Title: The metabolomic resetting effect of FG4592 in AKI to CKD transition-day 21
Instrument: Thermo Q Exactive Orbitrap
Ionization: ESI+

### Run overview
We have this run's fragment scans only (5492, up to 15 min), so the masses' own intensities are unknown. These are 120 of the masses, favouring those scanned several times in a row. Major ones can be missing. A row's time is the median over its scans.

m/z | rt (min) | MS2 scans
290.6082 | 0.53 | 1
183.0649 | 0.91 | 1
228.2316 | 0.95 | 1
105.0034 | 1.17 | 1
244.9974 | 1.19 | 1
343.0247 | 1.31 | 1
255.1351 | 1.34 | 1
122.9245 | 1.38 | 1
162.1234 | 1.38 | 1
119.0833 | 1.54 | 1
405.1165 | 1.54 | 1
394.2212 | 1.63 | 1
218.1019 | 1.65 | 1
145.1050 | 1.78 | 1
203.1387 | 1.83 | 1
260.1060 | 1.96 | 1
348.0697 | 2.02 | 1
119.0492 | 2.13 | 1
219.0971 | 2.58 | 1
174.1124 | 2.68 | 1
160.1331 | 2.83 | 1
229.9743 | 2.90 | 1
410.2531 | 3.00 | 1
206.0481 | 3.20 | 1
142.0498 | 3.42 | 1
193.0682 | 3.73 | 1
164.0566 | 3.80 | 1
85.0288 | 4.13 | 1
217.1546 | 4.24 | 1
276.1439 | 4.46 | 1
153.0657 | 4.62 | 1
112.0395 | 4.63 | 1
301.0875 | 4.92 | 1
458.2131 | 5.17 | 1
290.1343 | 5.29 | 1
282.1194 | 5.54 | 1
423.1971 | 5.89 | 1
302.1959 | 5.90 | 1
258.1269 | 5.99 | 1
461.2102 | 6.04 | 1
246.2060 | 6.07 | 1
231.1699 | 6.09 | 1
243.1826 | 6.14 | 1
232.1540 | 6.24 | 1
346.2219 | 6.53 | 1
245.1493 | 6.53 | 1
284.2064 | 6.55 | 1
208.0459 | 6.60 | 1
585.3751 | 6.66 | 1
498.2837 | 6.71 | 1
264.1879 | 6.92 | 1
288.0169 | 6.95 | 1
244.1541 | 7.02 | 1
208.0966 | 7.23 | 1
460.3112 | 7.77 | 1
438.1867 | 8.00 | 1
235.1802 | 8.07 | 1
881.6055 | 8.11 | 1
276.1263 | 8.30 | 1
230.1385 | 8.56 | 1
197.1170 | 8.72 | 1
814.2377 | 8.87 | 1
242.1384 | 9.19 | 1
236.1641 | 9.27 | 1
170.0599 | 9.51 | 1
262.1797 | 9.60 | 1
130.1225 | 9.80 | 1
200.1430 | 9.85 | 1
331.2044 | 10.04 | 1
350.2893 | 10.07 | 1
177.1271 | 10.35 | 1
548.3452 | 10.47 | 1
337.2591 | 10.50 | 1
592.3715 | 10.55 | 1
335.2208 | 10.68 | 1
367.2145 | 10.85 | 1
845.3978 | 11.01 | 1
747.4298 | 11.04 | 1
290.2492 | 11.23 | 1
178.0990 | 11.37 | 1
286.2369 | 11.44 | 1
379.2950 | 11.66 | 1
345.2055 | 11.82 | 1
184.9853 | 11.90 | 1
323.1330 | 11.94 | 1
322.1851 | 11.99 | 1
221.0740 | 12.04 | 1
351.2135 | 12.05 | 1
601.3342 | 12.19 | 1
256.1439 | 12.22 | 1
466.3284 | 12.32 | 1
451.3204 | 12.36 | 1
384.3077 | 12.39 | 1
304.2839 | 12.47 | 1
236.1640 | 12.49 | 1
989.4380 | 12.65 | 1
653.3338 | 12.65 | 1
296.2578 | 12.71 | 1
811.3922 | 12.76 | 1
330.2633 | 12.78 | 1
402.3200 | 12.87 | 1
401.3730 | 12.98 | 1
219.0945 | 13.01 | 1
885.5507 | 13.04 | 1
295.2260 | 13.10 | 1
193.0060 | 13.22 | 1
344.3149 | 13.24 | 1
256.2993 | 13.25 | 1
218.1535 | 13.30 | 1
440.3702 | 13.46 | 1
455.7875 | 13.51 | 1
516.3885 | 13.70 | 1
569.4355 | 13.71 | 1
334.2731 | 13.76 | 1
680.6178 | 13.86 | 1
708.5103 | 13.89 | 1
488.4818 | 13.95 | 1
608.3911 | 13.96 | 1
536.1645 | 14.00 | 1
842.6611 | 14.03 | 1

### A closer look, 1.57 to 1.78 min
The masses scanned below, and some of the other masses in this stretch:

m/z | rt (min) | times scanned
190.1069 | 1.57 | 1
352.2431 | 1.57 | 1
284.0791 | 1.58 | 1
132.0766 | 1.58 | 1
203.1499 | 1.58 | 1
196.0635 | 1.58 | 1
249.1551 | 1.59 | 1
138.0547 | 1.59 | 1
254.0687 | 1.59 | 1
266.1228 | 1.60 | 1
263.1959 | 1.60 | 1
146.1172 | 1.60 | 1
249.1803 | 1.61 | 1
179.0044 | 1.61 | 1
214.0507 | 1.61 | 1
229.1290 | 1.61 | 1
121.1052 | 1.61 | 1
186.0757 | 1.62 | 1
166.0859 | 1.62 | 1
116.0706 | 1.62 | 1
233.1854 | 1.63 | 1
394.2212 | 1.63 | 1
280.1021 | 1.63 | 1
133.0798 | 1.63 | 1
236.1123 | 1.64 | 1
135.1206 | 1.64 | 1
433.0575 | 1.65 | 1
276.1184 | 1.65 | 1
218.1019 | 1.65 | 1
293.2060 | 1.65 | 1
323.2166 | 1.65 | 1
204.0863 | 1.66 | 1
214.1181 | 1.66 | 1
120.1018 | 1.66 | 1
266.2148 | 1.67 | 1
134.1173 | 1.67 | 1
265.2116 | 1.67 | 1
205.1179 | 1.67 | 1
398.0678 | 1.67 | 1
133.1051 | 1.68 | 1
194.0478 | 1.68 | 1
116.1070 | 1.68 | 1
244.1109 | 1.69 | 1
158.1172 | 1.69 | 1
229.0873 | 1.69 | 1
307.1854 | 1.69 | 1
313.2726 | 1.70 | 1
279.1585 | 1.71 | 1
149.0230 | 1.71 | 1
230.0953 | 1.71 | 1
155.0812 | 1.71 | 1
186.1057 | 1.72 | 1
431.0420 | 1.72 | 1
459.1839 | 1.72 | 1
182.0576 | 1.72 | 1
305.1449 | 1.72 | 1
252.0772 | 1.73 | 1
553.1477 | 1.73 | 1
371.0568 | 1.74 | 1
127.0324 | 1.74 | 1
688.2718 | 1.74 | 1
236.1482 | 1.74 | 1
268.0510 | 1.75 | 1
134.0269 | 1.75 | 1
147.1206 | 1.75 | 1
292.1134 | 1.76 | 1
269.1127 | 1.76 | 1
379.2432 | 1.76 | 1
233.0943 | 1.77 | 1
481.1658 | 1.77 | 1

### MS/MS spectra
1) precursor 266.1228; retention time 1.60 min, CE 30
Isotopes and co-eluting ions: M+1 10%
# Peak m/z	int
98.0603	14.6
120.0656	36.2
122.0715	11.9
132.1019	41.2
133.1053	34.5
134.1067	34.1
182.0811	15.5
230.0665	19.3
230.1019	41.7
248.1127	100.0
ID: C10H20NO7+; most likely C10H19NO7 as [M+H]+. No structure assigned. (p = 0.96).
Peaks:
- 98.0603 C5H8NO+
- 120.0656 C4H10NO3+
- 132.1019 C6H14NO2+
- 182.0811 C9H12NO3+
- 230.1019 C10H16NO5+ (2 H2O lost)
- 248.1127 C10H18NO6+ (H2O lost)

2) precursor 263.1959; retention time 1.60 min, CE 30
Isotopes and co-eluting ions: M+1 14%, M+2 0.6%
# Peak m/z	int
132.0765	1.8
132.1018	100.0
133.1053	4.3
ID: The ion is C12H27N2O4+. (p = 1.00).
Peaks:
- 132.1018 C6H14NO2+

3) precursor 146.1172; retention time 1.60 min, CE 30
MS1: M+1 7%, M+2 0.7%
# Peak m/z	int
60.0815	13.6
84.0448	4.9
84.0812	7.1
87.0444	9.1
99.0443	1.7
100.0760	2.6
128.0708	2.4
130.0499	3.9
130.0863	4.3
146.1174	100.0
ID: The ion is C7H16NO2+. (p = 1.00).
Peaks:
- 60.0815 C3H10N+ (C4H6O2 lost)
- 84.0448 C4H6NO+
- 84.0812 C5H10N+ (C2H6O2 lost)
- 87.0444 C4H7O2+ (C3H9N lost)
- 100.0760 C5H10NO+ (C2H6O lost)
- 130.0863 C6H12NO2+ (CH4 lost)
- 146.1174 C7H16NO2+ (precursor)

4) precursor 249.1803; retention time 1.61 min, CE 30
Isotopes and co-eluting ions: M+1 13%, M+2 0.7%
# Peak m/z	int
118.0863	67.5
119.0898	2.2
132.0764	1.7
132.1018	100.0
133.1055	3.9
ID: Best ion formula, uncertain: C11H25N2O4+. (p = 0.78).
Peaks:
- 118.0863 C5H12NO2+
- 132.1018 C6H14NO2+

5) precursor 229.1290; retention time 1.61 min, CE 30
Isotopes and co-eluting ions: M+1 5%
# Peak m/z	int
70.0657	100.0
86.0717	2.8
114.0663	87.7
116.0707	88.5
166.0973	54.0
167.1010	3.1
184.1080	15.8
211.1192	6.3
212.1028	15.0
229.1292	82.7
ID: N(delta)-(5-Methyl-4-oxo-2-imidazolin-2-yl)ornithine, C9H16N4O3, [M+H]+, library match (level 2). SMILES CC1N=C(NCCCC(N)C(=O)O)NC1=O The spectrum does not separate it from Cc1[nH]c(NCCCC(N)C(=O)O)nc1O.
Peaks:
- 70.0657 C4H8N+
- 86.0717 C3H8N3+
- 114.0663 C4H8N3O+
- 116.0707 C5H10NO2+
- 166.0973 C8H12N3O+ (CH5NO2 lost)
- 184.1080 C8H14N3O2+ (CH3NO lost)
- 211.1192 C9H15N4O2+ (H2O lost)
- 212.1028 C9H14N3O3+ (NH3 lost)
- 229.1292 C9H17N4O3+ (precursor)

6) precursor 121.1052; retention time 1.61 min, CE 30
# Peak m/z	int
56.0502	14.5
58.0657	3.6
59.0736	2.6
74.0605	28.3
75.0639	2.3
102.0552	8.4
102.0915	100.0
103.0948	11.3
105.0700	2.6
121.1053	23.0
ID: The ion is C5H14NO2+. What was isolated is the M+1 isotope of that ion. (p = 0.97) The spectrum may be mixed.

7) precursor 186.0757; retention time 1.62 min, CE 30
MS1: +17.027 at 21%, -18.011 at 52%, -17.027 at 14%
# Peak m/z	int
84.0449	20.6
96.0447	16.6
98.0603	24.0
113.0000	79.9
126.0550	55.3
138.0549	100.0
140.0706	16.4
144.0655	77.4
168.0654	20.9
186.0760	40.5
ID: The ion is C8H12NO4+. (p = 1.00).
Peaks:
- 84.0449 C4H6NO+
- 96.0447 C5H6NO+ (C3H6O3 lost)
- 98.0603 C5H8NO+ (C3H4O3 lost)
- 126.0550 C6H8NO2+ (C2H4O2 lost)
- 138.0549 C7H8NO2+ (CH4O2 lost)
- 140.0706 C7H10NO2+ (CH2O2 lost)
- 144.0655 C6H10NO3+ (C2H2O lost)
- 168.0654 C8H10NO3+ (H2O lost)
- 186.0760 C8H12NO4+ (precursor)

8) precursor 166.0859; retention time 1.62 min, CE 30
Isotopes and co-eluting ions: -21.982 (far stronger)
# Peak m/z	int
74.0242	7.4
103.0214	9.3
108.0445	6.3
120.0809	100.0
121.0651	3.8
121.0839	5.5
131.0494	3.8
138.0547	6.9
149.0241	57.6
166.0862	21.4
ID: Likely Phenylalanine, NC(Cc1ccccc1)C(=O)O (C9H11NO2, [M+H]+). (p = 0.82).
Structure candidates for C9H11NO2 [M+H]+, most likely first:
- 0.82 Phenylalanine, NC(Cc1ccccc1)C(=O)O
- 0.18 other
Peaks:
- 74.0242 C2H4NO2+ (C7H8 lost)
- 108.0445 C6H6NO+ (C3H6O lost)
- 120.0809 C8H10N+ phenylalanine immonium
- 138.0547 C7H8NO2+ (C2H4 lost)
- 166.0862 C9H12NO2+ (precursor)

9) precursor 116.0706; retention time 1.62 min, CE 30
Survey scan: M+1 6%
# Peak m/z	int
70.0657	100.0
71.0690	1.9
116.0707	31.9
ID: The ion is C5H10NO2+. May be an in-source fragment. (p = 1.00).
Peaks:
- 70.0657 C4H8N+ (CH2O2 lost)
- 116.0707 C5H10NO2+ (precursor)

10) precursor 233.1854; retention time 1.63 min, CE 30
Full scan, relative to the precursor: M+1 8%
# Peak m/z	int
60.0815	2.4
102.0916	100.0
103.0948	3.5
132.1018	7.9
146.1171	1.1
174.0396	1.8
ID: Best ion formula, uncertain: C11H25N2O3+. (p = 0.79).
Peaks:
- 102.0916 C5H12NO+
- 132.1018 C6H14NO2+

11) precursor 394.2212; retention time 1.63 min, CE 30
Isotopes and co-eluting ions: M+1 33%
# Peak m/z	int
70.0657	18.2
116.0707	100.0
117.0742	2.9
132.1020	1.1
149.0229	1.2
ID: Best ion formula, uncertain: C21H32NO6+. (p = 0.56).
Structure candidates for C21H31NO6 [M+H]+, most likely first:
- 0.06 COC1COC(=O)CC=CC(C)COC(=O)C2CCCN2C(=O)CC=CC1C
- 0.05 Cc1c(CCCCC(=O)O)oc(CCCCC(=O)N2CCCC2C(=O)O)c1C (in silico)
- 0.89 other
Peaks:
- 70.0657 C4H8N+
- 116.0707 C5H10NO2+

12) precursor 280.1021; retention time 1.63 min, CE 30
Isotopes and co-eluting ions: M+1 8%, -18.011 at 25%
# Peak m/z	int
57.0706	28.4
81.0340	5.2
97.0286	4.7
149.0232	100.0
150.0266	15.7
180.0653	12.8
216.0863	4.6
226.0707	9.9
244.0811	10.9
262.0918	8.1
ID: C10H18NO8+; most likely C10H17NO8 as [M+H]+. No structure assigned. (p = 0.91).
Structure candidates for C10H17NO8 [M+H]+, most likely first:
- 0.05 O=C(O)CCC(NCC(=O)C(O)C(O)CO)C(=O)O (in silico)
- 0.03 NC(CCC(=O)O)C(=O)OCC1OC(O)C(O)C1O
- 0.03 O=C(O)CCC(NCC1(O)OCC(O)C1O)C(=O)O (in silico)
- 0.89 other
Peaks:
- 57.0706 C4H9+
- 81.0340 C5H5O+
- 97.0286 C5H5O2+
- 149.0232 C8H5O3+
- 180.0653 C9H10NO3+
- 216.0863 C9H14NO5+ (CH2O2 + H2O lost)
- 226.0707 C10H12NO5+ (3 H2O lost)
- 244.0811 C10H14NO6+ (2 H2O lost)
- 262.0918 C10H16NO7+ (H2O lost)

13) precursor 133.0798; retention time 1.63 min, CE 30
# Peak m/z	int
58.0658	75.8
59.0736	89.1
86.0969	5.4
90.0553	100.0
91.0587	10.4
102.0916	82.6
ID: Likely Creatine, CN(CC(=O)O)C(=N)N (C4H9N3O2, [M+H]+). What was isolated is the M+1 isotope of that ion. (p = 0.83) The spectrum may be mixed.

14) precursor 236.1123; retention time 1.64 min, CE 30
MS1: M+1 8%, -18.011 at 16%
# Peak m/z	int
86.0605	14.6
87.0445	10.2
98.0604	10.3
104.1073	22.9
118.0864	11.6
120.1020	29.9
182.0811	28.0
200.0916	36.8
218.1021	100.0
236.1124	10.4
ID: C9H18NO6+; most likely C9H17NO6 as [M+H]+. No structure assigned. (p = 0.96).
Peaks:
- 86.0605 C4H8NO+
- 87.0445 C4H7O2+
- 98.0604 C5H8NO+
- 104.1073 C5H14NO+
- 118.0864 C5H12NO2+
- 120.1020 C5H14NO2+
- 182.0811 C9H12NO3+ (3 H2O lost)
- 200.0916 C9H14NO4+ (2 H2O lost)
- 218.1021 C9H16NO5+ (H2O lost)
- 236.1124 C9H18NO6+ (precursor)

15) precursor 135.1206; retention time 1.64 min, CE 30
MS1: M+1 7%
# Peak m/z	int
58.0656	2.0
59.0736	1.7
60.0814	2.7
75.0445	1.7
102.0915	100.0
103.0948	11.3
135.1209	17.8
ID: C6H16NO2+; most likely C6H16NO2 as [M]+. No structure assigned. What was isolated is the M+1 isotope of that ion. (p = 0.70)

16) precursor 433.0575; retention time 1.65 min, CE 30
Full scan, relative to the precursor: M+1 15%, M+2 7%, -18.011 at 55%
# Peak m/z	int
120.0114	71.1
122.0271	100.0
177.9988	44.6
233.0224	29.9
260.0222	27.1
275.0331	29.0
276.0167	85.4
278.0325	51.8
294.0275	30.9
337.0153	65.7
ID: Candidate ion formulas, none certain: C14H18N4O8PS+, score 0.22. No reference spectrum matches.

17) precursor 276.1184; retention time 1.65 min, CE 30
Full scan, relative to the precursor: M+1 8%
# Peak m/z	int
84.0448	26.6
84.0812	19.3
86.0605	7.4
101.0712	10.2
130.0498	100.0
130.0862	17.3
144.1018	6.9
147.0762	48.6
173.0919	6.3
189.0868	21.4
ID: The ion is C10H18N3O6+. (p = 1.00). Likely class: Carboxylic acids and derivatives.
Peaks:
- 84.0448 C4H6NO+
- 84.0812 C5H10N+
- 86.0605 C4H8NO+
- 101.0712 C4H9N2O+
- 130.0498 C5H8NO3+
- 130.0862 C6H12NO2+
- 144.1018 C7H14NO2+
- 147.0762 C5H11N2O3+
- 173.0919 C7H13N2O3+
- 189.0868 C7H13N2O4+ (C3H5NO2 lost)

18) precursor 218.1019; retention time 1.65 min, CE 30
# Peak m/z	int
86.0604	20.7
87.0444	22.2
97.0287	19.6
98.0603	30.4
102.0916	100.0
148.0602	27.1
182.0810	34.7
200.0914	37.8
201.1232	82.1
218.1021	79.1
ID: Comes out with scan 14, and together they fit one molecule, C9H17NO6, as [M+H]+ there and [M+H-H2O]+ here. The ion is then C9H16NO5+.
Peaks:
- 86.0604 C4H8NO+
- 87.0444 C4H7O2+
- 97.0287 C5H5O2+
- 98.0603 C5H8NO+
- 102.0916 C5H12NO+
- 148.0602 C5H10NO4+ (C4H6O lost)
- 182.0810 C9H12NO3+ (2 H2O lost)
- 200.0914 C9H14NO4+ (H2O lost)
- 218.1021 C9H16NO5+ (precursor)

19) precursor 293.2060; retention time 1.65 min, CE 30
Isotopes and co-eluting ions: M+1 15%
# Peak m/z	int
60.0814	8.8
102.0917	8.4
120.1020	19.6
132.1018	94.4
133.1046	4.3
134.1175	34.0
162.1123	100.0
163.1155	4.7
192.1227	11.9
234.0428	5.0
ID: Small ions: 134.1175 C6H16NO2+, 132.1018 C6H14NO2+, 120.1020 C5H14NO2+, 102.0917 C5H12NO+, 60.0814 C3H10N+. Candidate ion formulas, none certain: C13H29N2O5+, score 0.29. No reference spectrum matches.

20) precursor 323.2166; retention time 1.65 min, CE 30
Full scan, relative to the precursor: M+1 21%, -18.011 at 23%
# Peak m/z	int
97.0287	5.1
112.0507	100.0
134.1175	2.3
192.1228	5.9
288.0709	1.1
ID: Small ions: 112.0507 C4H6N3O+, 97.0287 C5H5O2+. Formula: undetermined. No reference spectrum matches.

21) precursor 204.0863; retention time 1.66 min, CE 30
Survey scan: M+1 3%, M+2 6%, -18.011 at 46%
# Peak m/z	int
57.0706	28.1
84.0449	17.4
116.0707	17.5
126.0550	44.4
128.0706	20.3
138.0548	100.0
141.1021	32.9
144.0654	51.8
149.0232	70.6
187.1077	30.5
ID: The ion is C8H14NO5+. (p = 1.00).
Peaks:
- 57.0706 C4H9+
- 84.0449 C4H6NO+
- 116.0707 C5H10NO2+ (C3H4O3 lost)
- 126.0550 C6H8NO2+ (C2H6O3 lost)
- 128.0706 C6H10NO2+ (C2H4O3 lost)
- 138.0548 C7H8NO2+
- 144.0654 C6H10NO3+ (C2H4O2 lost)

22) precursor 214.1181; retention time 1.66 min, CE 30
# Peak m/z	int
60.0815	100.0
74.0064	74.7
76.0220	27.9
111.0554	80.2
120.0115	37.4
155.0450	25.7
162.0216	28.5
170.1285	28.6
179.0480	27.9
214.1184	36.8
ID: Best ion formula, uncertain: C9H16N3O3+. (p = 0.78) The spectrum may be mixed.
Structure candidates for C9H16N3O3 [M]+, most likely first:
- 0.11 C[N+](C)(C)C(Cc1c[nH]c(=O)[nH]1)C(=O)O (in silico)
- 0.89 other
Peaks:
- 60.0815 C3H10N+
- 111.0554 C5H7N2O+
- 155.0450 C6H7N2O3+ (C3H9N lost)
- 170.1285 C8H16N3O+ (CO2 lost)
- 214.1184 C9H16N3O3+ (precursor)

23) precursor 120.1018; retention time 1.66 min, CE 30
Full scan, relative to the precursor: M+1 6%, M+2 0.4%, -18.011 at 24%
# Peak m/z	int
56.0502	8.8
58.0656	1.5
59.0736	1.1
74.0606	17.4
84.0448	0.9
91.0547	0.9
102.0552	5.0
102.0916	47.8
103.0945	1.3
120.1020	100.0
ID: The ion is C5H14NO2+. (p = 0.99).
Peaks:
- 56.0502 C3H6N+
- 74.0606 C3H8NO+ (C2H6O lost)
- 102.0916 C5H12NO+ (H2O lost)
- 120.1020 C5H14NO2+ (precursor)

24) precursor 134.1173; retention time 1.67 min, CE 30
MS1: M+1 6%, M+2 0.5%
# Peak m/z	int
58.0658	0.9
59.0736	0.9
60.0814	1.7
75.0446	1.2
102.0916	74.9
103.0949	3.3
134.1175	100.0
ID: The ion is C6H16NO2+. (p = 0.96).
Peaks:
- 102.0916 C5H12NO+ (CH4O lost)
- 134.1175 C6H16NO2+ (precursor)

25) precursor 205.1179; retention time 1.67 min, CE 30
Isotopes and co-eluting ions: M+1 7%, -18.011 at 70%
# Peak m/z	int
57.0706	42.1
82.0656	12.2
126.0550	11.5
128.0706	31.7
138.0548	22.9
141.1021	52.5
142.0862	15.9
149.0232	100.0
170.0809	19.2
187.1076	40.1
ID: The ion is C8H17N2O4+. (p = 0.97).
Peaks:
- 57.0706 C4H9+
- 82.0656 C5H8N+
- 126.0550 C6H8NO2+
- 128.0706 C6H10NO2+ (C2H7NO2 lost)
- 138.0548 C7H8NO2+
- 141.1021 C7H13N2O+ (CH2O2 + H2O lost)
- 142.0862 C7H12NO2+ (CH5NO2 lost)
- 170.0809 C8H12NO3+ (H2O + NH3 lost)
- 187.1076 C8H15N2O3+ (H2O lost)

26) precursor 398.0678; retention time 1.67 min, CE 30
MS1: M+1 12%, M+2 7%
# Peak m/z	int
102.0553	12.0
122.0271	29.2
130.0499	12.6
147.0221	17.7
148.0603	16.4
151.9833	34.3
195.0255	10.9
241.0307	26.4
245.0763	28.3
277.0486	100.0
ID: Best ion formula, uncertain: C12H20N3O8S2+. (p = 0.51).
Peaks:
- 102.0553 C4H8NO2+
- 122.0271 C3H8NO2S+
- 130.0499 C5H8NO3+
- 147.0221 C4H7N2O2S+
- 148.0603 C5H10NO4+
- 241.0307 C6H13N2O4S2+
- 245.0763 C9H13N2O6+
- 277.0486 C9H13N2O6S+

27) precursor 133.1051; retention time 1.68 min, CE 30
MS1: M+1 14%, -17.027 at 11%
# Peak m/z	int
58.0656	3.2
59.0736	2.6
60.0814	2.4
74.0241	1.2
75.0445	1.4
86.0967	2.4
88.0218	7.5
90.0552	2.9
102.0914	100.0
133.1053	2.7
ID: The ion is C6H14NO2+. What was isolated is the M+1 isotope of that ion. (p = 0.96)

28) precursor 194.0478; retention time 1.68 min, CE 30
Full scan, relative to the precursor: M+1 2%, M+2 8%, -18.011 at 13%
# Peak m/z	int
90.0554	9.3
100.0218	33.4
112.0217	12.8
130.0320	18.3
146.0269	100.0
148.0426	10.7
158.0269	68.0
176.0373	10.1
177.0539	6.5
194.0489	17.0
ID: C6H12NO4S+; most likely C6H11NO4S as [M+H]+. No structure assigned. (p = 0.94).
Structure candidates for C6H11NO4S [M+H]+, most likely first:
- 0.11 2-(1,2-dihydroxyethyl)-1,3-thiazolidine-4-carboxylic acid, O=C(O)C1CSC(C(O)CO)N1
- 0.89 other
Peaks:
- 90.0554 C3H8NO2+
- 100.0218 C4H6NS+ (C2H6O4 lost)
- 112.0217 C5H6NS+
- 130.0320 C5H8NOS+ (CH2O2 + H2O lost)
- 146.0269 C5H8NO2S+ (CH4O2 lost)
- 148.0426 C5H10NO2S+ (CH2O2 lost)
- 158.0269 C6H8NO2S+ (2 H2O lost)
- 176.0373 C6H10NO3S+ (H2O lost)
- 194.0489 C6H12NO4S+ (precursor)

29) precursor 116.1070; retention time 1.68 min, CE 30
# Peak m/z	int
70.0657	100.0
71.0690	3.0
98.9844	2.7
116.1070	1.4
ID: The ion is C6H14NO+. (p = 1.00).
Peaks:
- 70.0657 C4H8N+ (C2H6O lost)
- 116.1070 C6H14NO+ (precursor)

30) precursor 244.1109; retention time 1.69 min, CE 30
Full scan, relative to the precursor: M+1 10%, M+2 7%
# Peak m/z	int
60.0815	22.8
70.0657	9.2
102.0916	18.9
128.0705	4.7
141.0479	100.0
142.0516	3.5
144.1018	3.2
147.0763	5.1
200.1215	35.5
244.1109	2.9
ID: Likely S-methyl-ergothioneine, CSc1ncc(CC(C(=O)[O-])[N+](C)(C)C)[nH]1 (C10H17N3O2S, [M+H]+). (p = 0.78).
Structure candidates for C10H17N3O2S [M+H]+, most likely first:
- 0.78 S-methyl-ergothioneine, CSc1ncc(CC(C(=O)[O-])[N+](C)(C)C)[nH]1
- 0.22 other
Peaks:
- 60.0815 C3H10N+ protonated trimethylamine
- 70.0657 C4H8N+
- 102.0916 C5H12NO+
- 128.0705 C6H10NO2+
- 141.0479 C6H9N2S+
- 200.1215 C9H18N3S+ (CO2 lost)
- 244.1109 C10H18N3O2S+ (precursor)

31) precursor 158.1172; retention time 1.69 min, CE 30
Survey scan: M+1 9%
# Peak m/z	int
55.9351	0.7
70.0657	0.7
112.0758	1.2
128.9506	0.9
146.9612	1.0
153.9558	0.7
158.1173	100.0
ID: C8H16NO2+; most likely C8H15NO2 as [M+H]+. No structure assigned.

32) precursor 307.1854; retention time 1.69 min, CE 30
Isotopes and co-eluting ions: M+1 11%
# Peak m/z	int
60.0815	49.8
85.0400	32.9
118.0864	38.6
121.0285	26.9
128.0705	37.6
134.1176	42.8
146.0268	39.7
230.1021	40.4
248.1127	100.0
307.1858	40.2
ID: Precursor loses C3H9N to 248.1127. Small ions: 134.1176 C6H16NO2+, 128.0705 C6H10NO2+, 118.0864 C5H12NO2+, 85.0400 C3H5N2O+. Formula: undetermined. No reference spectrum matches.

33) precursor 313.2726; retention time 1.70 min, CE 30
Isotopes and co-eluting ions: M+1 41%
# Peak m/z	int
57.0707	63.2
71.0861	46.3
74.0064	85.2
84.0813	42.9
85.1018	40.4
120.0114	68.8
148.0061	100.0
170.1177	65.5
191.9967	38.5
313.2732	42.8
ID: Small ions: 85.1018 C6H13+, 84.0813 C5H10N+, 71.0861 C5H11+. Formula: undetermined. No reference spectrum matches.

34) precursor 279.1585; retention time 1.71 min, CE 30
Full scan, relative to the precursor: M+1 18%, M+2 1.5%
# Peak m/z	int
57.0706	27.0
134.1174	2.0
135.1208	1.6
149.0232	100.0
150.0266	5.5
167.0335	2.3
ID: [M+H]+ of C16H22O4; a weak lead is Dibutyl phthalate, CCCCOC(=O)c1ccccc1C(=O)OCCCC or something close to it. (p = 0.55).
Peaks:
- 57.0706 C4H9+
- 149.0232 C8H5O3+

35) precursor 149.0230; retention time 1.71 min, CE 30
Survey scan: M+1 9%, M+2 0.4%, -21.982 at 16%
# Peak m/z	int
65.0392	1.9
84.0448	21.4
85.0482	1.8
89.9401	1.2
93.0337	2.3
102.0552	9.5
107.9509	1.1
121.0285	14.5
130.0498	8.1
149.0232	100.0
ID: Best ion formula, uncertain: C8H5O3+.

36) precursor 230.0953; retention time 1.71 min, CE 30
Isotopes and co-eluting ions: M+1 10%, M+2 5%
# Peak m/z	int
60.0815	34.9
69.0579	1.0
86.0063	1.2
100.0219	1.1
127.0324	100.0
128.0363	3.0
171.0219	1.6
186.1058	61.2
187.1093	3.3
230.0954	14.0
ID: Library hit: Ergothioneine; C9H15N3O2S; [M+H]+; C[N+](C)(C)C(Cc1c[nH]c(=S)[nH]1)C(=O)[O-].
Peaks:
- 60.0815 C3H10N+ protonated trimethylamine
- 86.0063 C3H4NS+
- 127.0324 C5H7N2S+
- 171.0219 C6H7N2O2S+ (C3H9N lost)
- 186.1058 C8H16N3S+ (CO2 lost)
- 230.0954 C9H16N3O2S+ (precursor)

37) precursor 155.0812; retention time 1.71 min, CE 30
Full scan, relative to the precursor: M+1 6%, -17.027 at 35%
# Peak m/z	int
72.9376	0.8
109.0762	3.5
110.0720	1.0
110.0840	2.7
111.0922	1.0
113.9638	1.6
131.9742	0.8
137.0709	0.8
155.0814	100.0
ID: The ion is C7H11N2O2+. (p = 1.00).
Structure candidates for C7H10N2O2 [M+H]+, most likely first:
- 0.07 2-(3,5-dimethylimidazol-4-yl)acetic acid, Cc1ncn(C)c1CC(=O)O
- 0.03 2-(1,3-dimethylimidazol-1-ium-4-yl)acetate, Cn1cc(CC(=O)[O-])[n+](C)c1
- 0.90 other
Peaks:
- 109.0762 C6H9N2+ (CH2O2 lost)
- 111.0922 C6H11N2+ (CO2 lost)
- 137.0709 C7H9N2O+ (H2O lost)
- 155.0814 C7H11N2O2+ (precursor)

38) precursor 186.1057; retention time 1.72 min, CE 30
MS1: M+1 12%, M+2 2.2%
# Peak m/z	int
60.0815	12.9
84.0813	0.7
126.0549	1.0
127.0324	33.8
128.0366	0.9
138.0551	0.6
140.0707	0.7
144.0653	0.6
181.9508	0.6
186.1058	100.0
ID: The ion is C8H16N3S+. May be an in-source fragment. (p = 1.00).
Peaks:
- 60.0815 C3H10N+
- 127.0324 C5H7N2S+ (C3H9N lost)
- 186.1058 C8H16N3S+ (precursor)

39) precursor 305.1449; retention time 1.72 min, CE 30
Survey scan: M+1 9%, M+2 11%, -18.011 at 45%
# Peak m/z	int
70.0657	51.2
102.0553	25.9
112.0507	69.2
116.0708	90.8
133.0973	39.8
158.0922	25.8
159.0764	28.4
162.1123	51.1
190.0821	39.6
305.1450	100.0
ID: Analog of Argininosuccinic acid (N=C(NCCCC(N)C(=O)O)NC(CC(=O)O)C(=O)O); mass difference +14.0157, +CH2. Likely C11H20N4O6, observed as [M+H]+. The scaffold is a hypothesis.
Peaks:
- 70.0657 C4H8N+
- 102.0553 C4H8NO2+
- 112.0507 C4H6N3O+
- 116.0708 C5H10NO2+
- 133.0973 C5H13N2O2+
- 159.0764 C6H11N2O3+
- 190.0821 C6H12N3O4+
- 305.1450 C11H21N4O6+ (precursor)

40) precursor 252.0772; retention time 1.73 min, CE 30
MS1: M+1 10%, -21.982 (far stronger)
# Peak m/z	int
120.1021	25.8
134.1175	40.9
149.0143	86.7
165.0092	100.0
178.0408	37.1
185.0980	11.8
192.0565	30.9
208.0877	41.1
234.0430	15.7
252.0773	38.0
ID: Comes out with scan 36, and the two masses fit one molecule, C9H15N3O2S, as [M+H]+ there and [M+Na]+ here. The ion is then C9H15N3NaO2S+.
Peaks:
- 120.1021 C5H14NO2+
- 149.0143 C5H6N2NaS+
- 165.0092 C5H6N2NaOS+ (C4H9NO lost)
- 178.0408 C6H9N3NaS+ (C3H6O2 lost)
- 192.0565 C7H11N3NaS+ (C2H4O2 lost)
- 208.0877 C8H15N3NaS+ (CO2 lost)
- 252.0773 C9H15N3NaO2S+ (precursor)

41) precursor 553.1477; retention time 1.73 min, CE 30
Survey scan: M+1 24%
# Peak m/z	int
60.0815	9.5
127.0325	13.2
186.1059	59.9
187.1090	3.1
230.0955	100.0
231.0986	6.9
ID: Small ions: 60.0815 C3H10N+. Formula: undetermined. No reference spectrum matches.

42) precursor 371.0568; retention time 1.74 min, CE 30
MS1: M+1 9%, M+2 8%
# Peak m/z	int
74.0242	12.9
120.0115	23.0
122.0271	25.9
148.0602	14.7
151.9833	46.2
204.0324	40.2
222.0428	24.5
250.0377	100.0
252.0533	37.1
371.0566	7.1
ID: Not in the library, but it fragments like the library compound (CC(NC(CSSCC(N)C(=O)O)C(=O)O)C(=O)O) offset by +58.0055 = +C2H2O2. So [M+H]+ of C11H18N2O8S2. Treat the relationship as a lead only.
Peaks:
- 74.0242 C2H4NO2+
- 120.0115 C3H6NO2S+
- 122.0271 C3H8NO2S+
- 148.0602 C5H10NO4+
- 204.0324 C7H10NO4S+
- 250.0377 C8H12NO6S+
- 252.0533 C8H14NO6S+
- 371.0566 C11H19N2O8S2+ (precursor)

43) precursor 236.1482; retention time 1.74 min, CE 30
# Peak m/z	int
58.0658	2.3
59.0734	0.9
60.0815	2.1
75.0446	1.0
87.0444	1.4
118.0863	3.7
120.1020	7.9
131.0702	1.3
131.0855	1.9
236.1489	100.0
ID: The ion is C10H22NO5+. (p = 0.95).
Structure candidates for C10H22NO5 [M]+, most likely first:
- 0.08 C[N+](C)(C)CC(=O)OCC(CO)(CO)CO (in silico)
- 0.07 C[N+](C)(C)CC(O)CC(=O)OCC(O)CO (in silico)
- 0.85 other
Peaks:
- 58.0658 C3H8N+
- 60.0815 C3H10N+
- 75.0446 C3H7O2+
- 87.0444 C4H7O2+
- 118.0863 C5H12NO2+
- 120.1020 C5H14NO2+
- 131.0702 C6H11O3+
- 236.1489 C10H22NO5+ (precursor)

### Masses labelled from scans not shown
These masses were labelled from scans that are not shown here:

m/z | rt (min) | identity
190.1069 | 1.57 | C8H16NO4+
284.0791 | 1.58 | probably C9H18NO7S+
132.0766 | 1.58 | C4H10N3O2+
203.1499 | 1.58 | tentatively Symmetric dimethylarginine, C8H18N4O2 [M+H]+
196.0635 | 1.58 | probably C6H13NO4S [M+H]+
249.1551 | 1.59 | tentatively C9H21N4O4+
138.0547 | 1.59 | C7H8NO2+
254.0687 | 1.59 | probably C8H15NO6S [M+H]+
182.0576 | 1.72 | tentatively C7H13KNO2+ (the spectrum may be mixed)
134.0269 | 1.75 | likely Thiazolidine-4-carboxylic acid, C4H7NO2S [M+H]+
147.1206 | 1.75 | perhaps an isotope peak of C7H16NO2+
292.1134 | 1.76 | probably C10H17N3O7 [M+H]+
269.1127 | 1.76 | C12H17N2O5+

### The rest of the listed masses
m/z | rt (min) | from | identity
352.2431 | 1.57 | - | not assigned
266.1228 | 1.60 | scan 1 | probably C10H19NO7 [M+H]+
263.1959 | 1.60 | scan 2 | C12H27N2O4+
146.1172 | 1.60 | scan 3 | C7H16NO2+
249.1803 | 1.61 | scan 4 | tentatively C11H25N2O4+
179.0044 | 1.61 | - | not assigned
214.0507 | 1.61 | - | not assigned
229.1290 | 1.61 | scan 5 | putatively N(delta)-(5-Methyl-4-oxo-2-imidazolin-2-yl)ornithine or an isomer, C9H16N4O3 [M+H]+
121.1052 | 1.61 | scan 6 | perhaps an isotope peak of C5H14NO2+
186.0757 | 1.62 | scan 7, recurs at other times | C8H12NO4+ (perhaps background, or a peak's tail)
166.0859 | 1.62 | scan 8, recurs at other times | likely Phenylalanine, C9H11NO2 [M+H]+ (perhaps background, or a peak's tail)
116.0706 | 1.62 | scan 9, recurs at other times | C5H10NO2+ (perhaps background, or a peak's tail)
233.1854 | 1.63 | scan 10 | tentatively C11H25N2O3+
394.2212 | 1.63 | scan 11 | tentatively C21H32NO6+
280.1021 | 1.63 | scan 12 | probably C10H17NO8 [M+H]+
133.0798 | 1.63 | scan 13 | perhaps an isotope peak of C4H10N3O2+
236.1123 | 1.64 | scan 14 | probably C9H17NO6 [M+H]+
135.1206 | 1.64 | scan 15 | perhaps an isotope peak of C6H16NO2+
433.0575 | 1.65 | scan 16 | not assigned
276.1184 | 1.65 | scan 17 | C10H18N3O6+
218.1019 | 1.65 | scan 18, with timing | probably [M+H-H2O]+ of the molecule that gives 236.1123 (C9H17NO6)
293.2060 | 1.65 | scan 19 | not assigned
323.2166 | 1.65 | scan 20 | not assigned
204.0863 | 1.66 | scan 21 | C8H14NO5+
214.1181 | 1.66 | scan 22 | tentatively C9H16N3O3+ (the spectrum may be mixed)
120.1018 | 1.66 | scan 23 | C5H14NO2+
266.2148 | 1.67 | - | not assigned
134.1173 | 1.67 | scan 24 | C6H16NO2+
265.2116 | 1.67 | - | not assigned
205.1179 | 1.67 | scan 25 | C8H17N2O4+
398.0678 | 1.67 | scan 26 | tentatively C12H20N3O8S2+
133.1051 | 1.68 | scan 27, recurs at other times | perhaps an isotope peak of C6H14NO2+ (perhaps background, or a peak's tail)
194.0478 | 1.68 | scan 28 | probably C6H11NO4S [M+H]+
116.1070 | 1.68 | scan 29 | C6H14NO+
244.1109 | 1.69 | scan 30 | likely S-methyl-ergothioneine, C10H17N3O2S [M+H]+
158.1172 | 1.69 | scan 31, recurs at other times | probably C8H15NO2 [M+H]+ (perhaps background, or a peak's tail)
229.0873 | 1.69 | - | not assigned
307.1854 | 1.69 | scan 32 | not assigned
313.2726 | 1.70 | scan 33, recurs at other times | not assigned (perhaps background, or a peak's tail)
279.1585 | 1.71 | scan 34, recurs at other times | tentatively Dibutyl phthalate or an isomer, C16H22O4 [M+H]+, usually a lab contaminant (perhaps background, or a peak's tail)
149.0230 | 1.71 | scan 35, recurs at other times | tentatively C8H5O3+ (perhaps background, or a peak's tail)
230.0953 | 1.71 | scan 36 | putatively Ergothioneine, C9H15N3O2S [M+H]+
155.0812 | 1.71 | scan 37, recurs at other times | C7H11N2O2+ (perhaps background, or a peak's tail)
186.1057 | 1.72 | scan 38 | C8H16N3S+
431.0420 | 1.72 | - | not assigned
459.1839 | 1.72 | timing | probably [2M+H]+ of the molecule that gives 230.0953 (putatively Ergothioneine)
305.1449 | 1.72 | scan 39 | probably C11H20N4O6 [M+H]+
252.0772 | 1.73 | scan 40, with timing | probably [M+Na]+ of the molecule that gives 230.0953 (putatively Ergothioneine)
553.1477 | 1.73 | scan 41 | not assigned
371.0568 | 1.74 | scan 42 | probably C11H18N2O8S2 [M+H]+
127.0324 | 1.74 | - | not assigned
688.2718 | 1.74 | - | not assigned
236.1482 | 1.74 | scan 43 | C10H22NO5+
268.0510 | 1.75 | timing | probably [M+K]+ of the molecule that gives 230.0953 (putatively Ergothioneine)
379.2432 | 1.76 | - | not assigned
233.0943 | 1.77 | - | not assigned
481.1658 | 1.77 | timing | probably [2M+Na]+ of the molecule that gives 230.0953 (putatively Ergothioneine)

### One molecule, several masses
- At 1.64 min, 2 masses probably come from one molecule, C9H17NO6: 236.1123 [M+H]+ and 218.1019 [M+H-H2O]+.
- At 1.71 min, 5 masses probably come from one molecule, putatively Ergothioneine (C9H15N3O2S): 230.0953 [M+H]+, 252.0772 [M+Na]+, 268.0510 [M+K]+, 459.1839 [2M+H]+ and 481.1658 [2M+Na]+.